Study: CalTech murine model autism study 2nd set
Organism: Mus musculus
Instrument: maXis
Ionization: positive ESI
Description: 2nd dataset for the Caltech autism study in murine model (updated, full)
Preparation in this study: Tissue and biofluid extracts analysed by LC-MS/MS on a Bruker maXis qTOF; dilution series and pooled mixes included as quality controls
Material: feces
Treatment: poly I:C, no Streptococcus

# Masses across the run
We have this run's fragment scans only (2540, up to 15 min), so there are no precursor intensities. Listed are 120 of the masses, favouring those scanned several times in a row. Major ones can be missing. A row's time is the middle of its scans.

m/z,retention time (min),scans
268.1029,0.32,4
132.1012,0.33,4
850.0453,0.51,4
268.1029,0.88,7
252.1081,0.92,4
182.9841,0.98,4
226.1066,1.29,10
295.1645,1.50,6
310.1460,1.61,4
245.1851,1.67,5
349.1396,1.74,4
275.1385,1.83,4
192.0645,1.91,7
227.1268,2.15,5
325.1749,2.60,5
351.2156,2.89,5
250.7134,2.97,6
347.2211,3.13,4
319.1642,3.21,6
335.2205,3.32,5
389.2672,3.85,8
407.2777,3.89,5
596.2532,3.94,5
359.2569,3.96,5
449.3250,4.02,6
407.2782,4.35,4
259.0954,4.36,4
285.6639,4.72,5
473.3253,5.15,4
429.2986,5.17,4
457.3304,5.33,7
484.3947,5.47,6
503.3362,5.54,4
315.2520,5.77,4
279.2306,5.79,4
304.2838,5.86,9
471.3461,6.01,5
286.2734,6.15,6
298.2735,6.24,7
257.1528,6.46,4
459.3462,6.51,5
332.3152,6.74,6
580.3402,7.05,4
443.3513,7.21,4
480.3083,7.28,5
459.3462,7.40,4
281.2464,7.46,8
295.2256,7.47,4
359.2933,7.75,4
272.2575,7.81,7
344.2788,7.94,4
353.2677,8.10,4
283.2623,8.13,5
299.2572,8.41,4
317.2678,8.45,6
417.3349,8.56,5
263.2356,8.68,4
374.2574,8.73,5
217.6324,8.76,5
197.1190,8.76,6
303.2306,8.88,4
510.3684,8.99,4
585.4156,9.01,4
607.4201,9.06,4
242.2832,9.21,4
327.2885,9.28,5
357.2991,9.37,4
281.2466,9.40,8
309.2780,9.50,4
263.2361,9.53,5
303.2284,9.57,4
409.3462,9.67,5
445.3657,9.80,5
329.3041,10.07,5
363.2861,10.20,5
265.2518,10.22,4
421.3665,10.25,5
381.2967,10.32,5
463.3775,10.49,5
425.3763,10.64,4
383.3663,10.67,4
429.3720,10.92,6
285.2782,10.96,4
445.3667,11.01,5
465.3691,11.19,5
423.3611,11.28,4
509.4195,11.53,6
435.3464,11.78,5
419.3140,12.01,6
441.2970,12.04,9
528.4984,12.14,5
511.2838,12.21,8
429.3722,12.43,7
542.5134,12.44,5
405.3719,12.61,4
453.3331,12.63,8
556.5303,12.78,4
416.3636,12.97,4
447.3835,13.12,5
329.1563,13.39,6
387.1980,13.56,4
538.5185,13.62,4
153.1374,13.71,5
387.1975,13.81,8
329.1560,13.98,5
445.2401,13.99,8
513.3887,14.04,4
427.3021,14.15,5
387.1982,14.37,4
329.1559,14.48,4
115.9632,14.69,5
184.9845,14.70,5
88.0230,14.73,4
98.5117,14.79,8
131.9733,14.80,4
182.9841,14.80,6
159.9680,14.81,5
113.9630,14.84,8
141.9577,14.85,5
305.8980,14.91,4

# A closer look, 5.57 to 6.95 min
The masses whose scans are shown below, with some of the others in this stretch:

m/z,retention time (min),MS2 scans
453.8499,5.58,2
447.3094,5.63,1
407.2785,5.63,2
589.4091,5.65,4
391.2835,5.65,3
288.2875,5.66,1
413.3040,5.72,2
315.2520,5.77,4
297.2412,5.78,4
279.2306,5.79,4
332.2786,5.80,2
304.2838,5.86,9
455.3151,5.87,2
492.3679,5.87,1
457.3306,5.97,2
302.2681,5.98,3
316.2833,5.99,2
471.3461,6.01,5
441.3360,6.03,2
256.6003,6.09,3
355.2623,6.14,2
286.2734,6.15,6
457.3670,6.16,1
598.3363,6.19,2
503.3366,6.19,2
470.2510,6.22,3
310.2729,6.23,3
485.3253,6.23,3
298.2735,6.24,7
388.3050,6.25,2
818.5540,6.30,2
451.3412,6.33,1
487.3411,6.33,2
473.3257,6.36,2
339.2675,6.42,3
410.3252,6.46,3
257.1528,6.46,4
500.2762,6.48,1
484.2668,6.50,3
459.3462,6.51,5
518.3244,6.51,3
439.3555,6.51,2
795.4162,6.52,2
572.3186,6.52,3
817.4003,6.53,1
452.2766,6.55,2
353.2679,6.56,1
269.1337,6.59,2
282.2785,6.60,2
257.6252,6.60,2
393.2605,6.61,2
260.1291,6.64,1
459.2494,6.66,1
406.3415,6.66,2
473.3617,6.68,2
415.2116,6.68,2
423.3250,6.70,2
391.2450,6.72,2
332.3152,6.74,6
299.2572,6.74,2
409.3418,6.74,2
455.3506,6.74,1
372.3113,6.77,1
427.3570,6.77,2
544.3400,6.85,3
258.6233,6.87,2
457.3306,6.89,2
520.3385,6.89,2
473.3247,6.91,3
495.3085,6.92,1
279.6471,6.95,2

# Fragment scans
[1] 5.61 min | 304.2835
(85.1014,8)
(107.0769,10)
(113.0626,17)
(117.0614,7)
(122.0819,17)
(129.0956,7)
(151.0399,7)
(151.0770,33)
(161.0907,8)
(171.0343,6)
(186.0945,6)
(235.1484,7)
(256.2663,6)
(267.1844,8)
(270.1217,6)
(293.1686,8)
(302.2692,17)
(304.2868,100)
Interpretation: Small ions: 85.1014 C6H13+.

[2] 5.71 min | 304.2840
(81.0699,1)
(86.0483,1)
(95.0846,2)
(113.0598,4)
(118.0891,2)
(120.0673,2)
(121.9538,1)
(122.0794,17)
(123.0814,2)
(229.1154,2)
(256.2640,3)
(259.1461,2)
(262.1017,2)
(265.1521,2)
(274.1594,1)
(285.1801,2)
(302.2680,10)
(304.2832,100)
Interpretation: Tentative composition C17H38NO3+.

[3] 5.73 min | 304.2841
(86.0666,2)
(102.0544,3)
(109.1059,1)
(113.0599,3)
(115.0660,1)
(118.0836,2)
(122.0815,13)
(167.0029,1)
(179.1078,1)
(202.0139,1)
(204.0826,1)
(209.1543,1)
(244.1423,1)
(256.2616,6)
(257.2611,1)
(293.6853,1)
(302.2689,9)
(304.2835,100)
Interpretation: Tentative composition C17H38NO3+.
Fragment ions:
  m/z 304.2835 C17H38NO3+ precursor
  m/z 256.2616 C16H34NO+ (CH4O2 lost)
  m/z 122.0815 C4H12NO3+
  m/z 113.0599 C6H9O2+
  m/z 102.0544 C4H8NO2+

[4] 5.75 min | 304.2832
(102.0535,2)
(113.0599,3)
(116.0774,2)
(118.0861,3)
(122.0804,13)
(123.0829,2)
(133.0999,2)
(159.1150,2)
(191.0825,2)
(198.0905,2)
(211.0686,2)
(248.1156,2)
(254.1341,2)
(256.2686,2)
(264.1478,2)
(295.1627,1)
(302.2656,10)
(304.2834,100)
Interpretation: Tentative composition C17H38NO3+. A better scan would help confirm this.

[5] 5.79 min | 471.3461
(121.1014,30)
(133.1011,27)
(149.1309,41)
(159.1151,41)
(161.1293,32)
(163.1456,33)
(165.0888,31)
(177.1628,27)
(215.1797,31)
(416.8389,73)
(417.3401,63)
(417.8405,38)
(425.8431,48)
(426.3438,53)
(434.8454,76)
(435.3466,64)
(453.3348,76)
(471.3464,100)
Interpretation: C30H47O4+; most likely C30H46O4 as [M+H]+. No structure assigned.

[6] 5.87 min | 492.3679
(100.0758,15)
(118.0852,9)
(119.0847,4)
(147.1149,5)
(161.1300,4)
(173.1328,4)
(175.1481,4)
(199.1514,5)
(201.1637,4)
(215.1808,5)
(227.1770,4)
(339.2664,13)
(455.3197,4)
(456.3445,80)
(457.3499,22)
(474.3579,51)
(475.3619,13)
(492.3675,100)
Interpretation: Tentative composition C29H50NO5+. A better scan would help confirm this.
Fragment ions:
  m/z 492.3675 C29H50NO5+ precursor
  m/z 456.3445 C29H46NO3+ (2 H2O lost)
  m/z 201.1637 C15H21+
  m/z 175.1481 C13H19+
  m/z 119.0847 C9H11+
  m/z 118.0852 C5H12NO2+
  m/z 100.0758 C5H10NO+

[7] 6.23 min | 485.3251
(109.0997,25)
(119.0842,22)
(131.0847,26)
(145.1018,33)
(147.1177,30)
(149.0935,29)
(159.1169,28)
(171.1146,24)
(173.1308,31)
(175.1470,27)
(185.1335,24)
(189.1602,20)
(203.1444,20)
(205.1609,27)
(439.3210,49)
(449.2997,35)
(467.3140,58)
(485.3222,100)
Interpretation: Composition C30H45O5+; not identified further.

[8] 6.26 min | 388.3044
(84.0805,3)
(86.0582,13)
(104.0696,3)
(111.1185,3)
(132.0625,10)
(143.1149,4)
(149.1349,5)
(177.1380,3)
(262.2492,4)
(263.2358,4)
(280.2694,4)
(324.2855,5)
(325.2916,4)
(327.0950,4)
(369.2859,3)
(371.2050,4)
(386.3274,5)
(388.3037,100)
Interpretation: Tentative composition C21H42NO5+. A better scan would help confirm this.

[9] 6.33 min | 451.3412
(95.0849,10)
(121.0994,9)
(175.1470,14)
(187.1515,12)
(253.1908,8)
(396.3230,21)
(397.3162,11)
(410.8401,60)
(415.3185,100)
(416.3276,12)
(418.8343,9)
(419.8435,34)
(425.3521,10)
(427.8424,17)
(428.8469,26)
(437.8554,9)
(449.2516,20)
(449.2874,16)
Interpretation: Tentative composition C27H47O5+. Much of the strong signal is not assigned to this ion.

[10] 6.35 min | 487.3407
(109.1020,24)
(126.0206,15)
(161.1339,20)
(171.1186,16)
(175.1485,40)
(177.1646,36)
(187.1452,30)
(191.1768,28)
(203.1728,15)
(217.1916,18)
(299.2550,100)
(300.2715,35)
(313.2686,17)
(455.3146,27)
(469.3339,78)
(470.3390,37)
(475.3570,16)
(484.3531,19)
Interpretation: Composition C30H47O5+; not identified further. Much of the strong signal is not assigned to this ion.

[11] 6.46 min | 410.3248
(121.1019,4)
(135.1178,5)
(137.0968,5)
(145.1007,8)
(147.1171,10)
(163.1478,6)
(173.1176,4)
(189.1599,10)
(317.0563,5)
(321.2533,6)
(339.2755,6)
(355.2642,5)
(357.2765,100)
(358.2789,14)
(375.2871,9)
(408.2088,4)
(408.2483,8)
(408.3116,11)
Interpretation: Tentatively ChenoDeoxyCholic acid, CC(CCC(=O)O)C1CCC2C3C(O)CC4CC(O)CCC4(C)C3CCC12C or a related isomer (C24H40O4, [M+NH4]+). Likely class: Steroids and steroid derivatives.
Structure candidates for C24H40O4 [M+NH4]+, most likely first:
  Hyodeoxycholic acid, CC(CCC(=O)O)C1CCC2C3CC(O)C4CC(O)CCC4(C)C3CCC12C, p=10%
  ChenoDeoxyCholic acid, CC(CCC(=O)O)C1CCC2C3C(O)CC4CC(O)CCC4(C)C3CCC12C, p=10%
  Deoxycholic acid, CC(CCC(=O)O)C1CCC2C3CCC4CC(O)CCC4(C)C3CC(O)C12C, p=6%
  other, p=74%
Fragment ions:
  m/z 375.2871 C24H39O3+ (H2O + NH3 lost)
  m/z 357.2765 C24H37O2+ (2 H2O + NH3 lost)
  m/z 163.1478 C12H19+
  m/z 147.1171 C11H15+
  m/z 145.1007 C11H13+

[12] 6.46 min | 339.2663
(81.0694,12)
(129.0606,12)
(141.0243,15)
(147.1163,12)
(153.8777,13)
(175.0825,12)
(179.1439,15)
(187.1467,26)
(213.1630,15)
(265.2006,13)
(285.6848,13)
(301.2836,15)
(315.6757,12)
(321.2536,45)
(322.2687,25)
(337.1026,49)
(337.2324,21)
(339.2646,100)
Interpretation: Tentative composition C24H35O+. A better scan would help confirm this.

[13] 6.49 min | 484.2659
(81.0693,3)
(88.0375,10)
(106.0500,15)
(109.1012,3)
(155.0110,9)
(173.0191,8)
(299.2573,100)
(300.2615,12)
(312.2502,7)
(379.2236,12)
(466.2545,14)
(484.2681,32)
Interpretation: A weak lead: LPS 15:0, C21H42NO9P, [M+H]+.
Fragment ions:
  m/z 484.2681 C21H43NO9P+ precursor
  m/z 466.2545 C21H41NO8P+ (H2O lost)
  m/z 379.2236 C18H36O6P+
  m/z 299.2573 C18H35O3+
  m/z 173.0191 C3H10O6P+
  m/z 106.0500 C3H8NO3+

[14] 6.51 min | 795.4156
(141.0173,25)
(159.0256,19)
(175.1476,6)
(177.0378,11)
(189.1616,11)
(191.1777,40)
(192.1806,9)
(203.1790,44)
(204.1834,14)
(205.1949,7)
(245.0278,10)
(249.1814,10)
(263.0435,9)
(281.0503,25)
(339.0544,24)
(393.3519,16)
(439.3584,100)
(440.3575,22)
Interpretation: Tentative composition C41H63O15+. Another ion of the same compound would help confirm this.

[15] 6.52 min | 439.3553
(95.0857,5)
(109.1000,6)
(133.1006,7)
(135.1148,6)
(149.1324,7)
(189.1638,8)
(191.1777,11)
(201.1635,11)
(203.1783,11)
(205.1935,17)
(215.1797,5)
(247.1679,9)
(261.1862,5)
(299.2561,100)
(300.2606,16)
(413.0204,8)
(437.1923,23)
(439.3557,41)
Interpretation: Composition C30H47O2+; not identified further. Much of the strong signal is not assigned to this ion.

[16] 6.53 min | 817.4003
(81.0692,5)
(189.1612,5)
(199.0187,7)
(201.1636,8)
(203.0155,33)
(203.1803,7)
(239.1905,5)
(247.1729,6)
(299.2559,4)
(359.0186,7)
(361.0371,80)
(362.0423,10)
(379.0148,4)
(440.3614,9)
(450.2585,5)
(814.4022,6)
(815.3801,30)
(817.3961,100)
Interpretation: Tentatively Betavulgaroside IV, CC1(C)CCC2(C(=O)O)CCC3(C)C(=CCC4C5(C)CCC(OC6OC(C(=O)O)C(O)C(OC(OCC(=O)O)C(O)C(=O)O)C6O)C(C)(C)C5CCC43C)C2C1 or a related isomer (C41H62O15, [M+Na]+). A better scan would help confirm this.
Fragment ions:
  m/z 817.3961 C41H62NaO15+ precursor
  m/z 299.2559 C18H35O3+
  m/z 203.0155 C5H8NaO7+
  m/z 201.1636 C15H21+
  m/z 81.0692 C6H9+

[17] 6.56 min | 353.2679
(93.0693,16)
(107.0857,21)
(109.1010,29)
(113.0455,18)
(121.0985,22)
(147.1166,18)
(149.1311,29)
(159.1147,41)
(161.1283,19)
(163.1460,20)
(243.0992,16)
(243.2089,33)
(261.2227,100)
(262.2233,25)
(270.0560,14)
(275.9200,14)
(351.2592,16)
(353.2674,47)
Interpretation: Composition C21H37O4+; not identified further.

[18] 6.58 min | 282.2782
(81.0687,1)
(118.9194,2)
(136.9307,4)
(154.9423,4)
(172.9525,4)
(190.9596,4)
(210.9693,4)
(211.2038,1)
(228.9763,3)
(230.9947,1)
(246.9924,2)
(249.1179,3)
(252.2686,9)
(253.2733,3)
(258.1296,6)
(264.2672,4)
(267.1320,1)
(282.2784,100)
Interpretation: Tentative composition C18H36NO+.

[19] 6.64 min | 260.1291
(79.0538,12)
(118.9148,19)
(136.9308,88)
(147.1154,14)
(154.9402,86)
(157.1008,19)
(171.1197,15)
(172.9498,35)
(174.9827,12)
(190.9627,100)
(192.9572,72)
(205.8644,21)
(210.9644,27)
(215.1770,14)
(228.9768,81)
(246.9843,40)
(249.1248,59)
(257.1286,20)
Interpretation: Reads as inorganic or metal-containing ion.

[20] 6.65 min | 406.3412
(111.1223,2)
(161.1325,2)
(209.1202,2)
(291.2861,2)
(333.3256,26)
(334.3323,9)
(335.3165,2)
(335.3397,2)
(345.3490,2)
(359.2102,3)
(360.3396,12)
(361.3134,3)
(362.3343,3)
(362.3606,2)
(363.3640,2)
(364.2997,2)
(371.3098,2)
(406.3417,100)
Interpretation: C24H44N3O2+; most likely C24H43N3O2 as [M+H]+. No structure assigned. A better scan would help confirm this.
Fragment ions:
  m/z 406.3417 C24H44N3O2+ precursor
  m/z 335.3397 C22H43N2+ (C2HNO2 lost)
  m/z 333.3256 C22H41N2+ (C2H3NO2 lost)
  m/z 161.1325 C12H17+

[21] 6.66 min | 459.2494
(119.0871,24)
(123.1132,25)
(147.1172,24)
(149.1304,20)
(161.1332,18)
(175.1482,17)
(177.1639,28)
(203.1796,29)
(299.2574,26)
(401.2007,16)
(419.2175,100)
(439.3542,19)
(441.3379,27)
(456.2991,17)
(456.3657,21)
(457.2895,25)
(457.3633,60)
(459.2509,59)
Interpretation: Tentative composition C23H40O7P+.

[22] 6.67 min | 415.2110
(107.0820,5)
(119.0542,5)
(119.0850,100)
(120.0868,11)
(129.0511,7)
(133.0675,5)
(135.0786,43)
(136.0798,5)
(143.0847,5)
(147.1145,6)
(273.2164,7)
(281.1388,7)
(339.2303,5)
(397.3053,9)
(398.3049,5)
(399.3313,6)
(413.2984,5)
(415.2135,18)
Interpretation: C24H31O6+; most likely C24H30O6 as [M+H]+. No structure assigned.
Fragment ions:
  m/z 415.2135 C24H31O6+ precursor
  m/z 143.0847 C11H11+
  m/z 119.0850 C9H11+

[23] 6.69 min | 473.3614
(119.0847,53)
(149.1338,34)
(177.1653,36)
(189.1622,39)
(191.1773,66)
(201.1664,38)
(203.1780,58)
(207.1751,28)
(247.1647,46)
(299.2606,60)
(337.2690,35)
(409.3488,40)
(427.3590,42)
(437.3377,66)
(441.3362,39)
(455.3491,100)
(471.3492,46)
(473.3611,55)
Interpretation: Composition C30H49O4+; not identified further.

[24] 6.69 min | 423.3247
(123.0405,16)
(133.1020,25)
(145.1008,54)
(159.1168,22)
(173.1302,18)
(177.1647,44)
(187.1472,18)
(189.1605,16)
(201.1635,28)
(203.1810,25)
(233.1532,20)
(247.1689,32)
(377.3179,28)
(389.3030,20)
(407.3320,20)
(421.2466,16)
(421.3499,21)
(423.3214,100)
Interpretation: Composition C29H43O2+; not identified further.

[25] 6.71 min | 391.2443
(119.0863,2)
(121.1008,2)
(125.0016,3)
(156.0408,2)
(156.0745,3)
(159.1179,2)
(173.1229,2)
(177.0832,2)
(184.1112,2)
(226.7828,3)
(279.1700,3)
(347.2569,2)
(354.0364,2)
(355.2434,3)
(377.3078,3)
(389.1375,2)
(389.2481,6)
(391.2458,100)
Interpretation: Tentative composition C21H36NaO5+.

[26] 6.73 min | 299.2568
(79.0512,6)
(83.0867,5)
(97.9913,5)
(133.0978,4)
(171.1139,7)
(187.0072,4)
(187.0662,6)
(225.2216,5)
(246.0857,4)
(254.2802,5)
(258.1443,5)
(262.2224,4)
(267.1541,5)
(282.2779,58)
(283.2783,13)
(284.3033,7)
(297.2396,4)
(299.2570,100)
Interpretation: Tentative composition C18H35O3+. A better scan would help confirm this.

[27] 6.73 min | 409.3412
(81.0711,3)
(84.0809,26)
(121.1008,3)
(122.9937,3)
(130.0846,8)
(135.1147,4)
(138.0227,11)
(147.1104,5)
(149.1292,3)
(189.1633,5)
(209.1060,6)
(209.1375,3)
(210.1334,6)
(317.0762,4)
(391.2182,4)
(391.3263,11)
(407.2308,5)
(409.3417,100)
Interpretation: C24H45N2O3+; most likely C24H44N2O3 as [M+H]+. No structure assigned.

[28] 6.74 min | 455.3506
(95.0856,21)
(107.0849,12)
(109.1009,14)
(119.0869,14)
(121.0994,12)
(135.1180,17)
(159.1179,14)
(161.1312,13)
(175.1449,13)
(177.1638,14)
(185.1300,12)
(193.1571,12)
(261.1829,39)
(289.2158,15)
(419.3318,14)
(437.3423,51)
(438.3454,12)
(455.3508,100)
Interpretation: C30H47O3+; most likely C30H46O3 as [M+H]+. No structure assigned.

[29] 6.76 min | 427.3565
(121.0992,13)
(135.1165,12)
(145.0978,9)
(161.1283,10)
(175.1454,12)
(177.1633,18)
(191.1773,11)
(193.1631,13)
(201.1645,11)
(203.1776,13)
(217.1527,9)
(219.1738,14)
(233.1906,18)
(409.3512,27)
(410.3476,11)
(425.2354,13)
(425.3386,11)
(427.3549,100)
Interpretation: Composition C29H47O2+; not identified further.

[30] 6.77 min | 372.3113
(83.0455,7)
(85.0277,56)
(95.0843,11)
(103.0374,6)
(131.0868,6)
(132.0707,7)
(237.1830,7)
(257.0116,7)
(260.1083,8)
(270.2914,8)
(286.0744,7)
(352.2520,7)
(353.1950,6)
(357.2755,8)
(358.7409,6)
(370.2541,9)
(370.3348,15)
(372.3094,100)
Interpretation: Composition C21H42NO4+; not identified further. A better scan would help confirm this.

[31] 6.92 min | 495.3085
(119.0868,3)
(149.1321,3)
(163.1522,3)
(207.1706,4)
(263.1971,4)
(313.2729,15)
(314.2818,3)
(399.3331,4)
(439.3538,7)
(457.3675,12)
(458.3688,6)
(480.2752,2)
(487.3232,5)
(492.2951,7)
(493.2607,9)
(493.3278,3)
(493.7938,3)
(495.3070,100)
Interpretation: Composition C29H44NaO5+; not identified further. Another ion of the same compound would help confirm this.

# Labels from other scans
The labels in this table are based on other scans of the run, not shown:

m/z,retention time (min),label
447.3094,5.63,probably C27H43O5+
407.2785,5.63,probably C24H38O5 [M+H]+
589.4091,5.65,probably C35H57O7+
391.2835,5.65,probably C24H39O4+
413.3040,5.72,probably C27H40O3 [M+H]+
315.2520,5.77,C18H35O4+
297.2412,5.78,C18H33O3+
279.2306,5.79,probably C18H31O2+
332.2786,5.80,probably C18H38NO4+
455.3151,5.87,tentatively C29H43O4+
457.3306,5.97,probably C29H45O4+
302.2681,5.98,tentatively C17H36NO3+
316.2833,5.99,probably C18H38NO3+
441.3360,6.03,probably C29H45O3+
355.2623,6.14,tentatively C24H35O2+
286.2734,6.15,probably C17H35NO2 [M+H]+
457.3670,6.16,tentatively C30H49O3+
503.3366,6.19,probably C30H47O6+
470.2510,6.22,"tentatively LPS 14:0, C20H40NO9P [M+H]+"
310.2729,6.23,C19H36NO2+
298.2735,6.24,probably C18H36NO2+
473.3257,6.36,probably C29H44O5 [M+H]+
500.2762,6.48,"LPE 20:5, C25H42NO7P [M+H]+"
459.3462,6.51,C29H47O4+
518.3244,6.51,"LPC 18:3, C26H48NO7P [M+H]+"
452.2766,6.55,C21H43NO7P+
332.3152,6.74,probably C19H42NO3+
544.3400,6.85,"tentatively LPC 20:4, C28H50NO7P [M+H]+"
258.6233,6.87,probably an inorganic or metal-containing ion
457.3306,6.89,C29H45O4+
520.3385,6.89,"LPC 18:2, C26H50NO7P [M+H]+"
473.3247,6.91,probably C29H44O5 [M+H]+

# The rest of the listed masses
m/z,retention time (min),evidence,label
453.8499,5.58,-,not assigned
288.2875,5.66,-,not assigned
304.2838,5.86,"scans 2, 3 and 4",tentatively C17H38NO3+
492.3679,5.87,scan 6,tentatively C29H50NO5+
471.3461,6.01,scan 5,probably C30H46O4 [M+H]+
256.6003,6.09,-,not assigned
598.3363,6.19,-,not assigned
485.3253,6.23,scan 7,probably C30H45O5+
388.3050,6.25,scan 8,tentatively C21H42NO5+
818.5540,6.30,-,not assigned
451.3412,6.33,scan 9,tentatively C27H47O5+ (the spectrum may be mixed)
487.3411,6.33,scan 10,probably C30H47O5+ (the spectrum may be mixed)
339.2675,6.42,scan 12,tentatively C24H35O+
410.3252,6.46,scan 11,"tentatively ChenoDeoxyCholic acid or an isomer, C24H40O4 [M+NH4]+"
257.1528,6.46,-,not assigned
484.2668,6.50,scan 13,"tentatively LPS 15:0, C21H42NO9P [M+H]+"
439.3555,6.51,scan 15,probably C30H47O2+ (the spectrum may be mixed)
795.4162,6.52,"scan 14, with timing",probably [M+H]+ of the molecule that gives 817.4003 (tentatively Betavulgaroside IV or an isomer)
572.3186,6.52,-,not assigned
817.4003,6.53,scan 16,"tentatively Betavulgaroside IV or an isomer, C41H62O15 [M+Na]+"
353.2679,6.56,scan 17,probably C21H37O4+
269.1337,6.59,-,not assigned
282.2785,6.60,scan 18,tentatively C18H36NO+
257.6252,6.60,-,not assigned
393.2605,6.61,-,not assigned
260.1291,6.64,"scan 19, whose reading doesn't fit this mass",not assigned
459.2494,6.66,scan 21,tentatively C23H40O7P+
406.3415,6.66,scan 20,probably C24H43N3O2 [M+H]+
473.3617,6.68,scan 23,probably C30H49O4+
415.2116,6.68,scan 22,probably C24H30O6 [M+H]+
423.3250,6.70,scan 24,probably C29H43O2+
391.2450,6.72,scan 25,tentatively C21H36NaO5+
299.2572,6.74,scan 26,tentatively C18H35O3+
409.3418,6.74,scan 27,probably C24H44N2O3 [M+H]+
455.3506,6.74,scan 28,probably C30H46O3 [M+H]+
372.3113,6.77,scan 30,probably C21H42NO4+
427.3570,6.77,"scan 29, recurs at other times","probably C29H47O2+ (perhaps background, or a peak's tail)"
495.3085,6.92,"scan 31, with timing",probably [M+Na]+ of the molecule that gives 473.3247 (C29H44O5)
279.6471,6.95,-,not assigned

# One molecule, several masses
- At 6.53 min, 2 masses probably come from one molecule, tentatively Betavulgaroside IV or an isomer (C41H62O15): 817.4003 [M+Na]+ and 795.4162 [M+H]+.
- At 6.91 min, 2 masses probably come from one molecule, C29H44O5: 473.3247 [M+H]+ and 495.3085 [M+Na]+.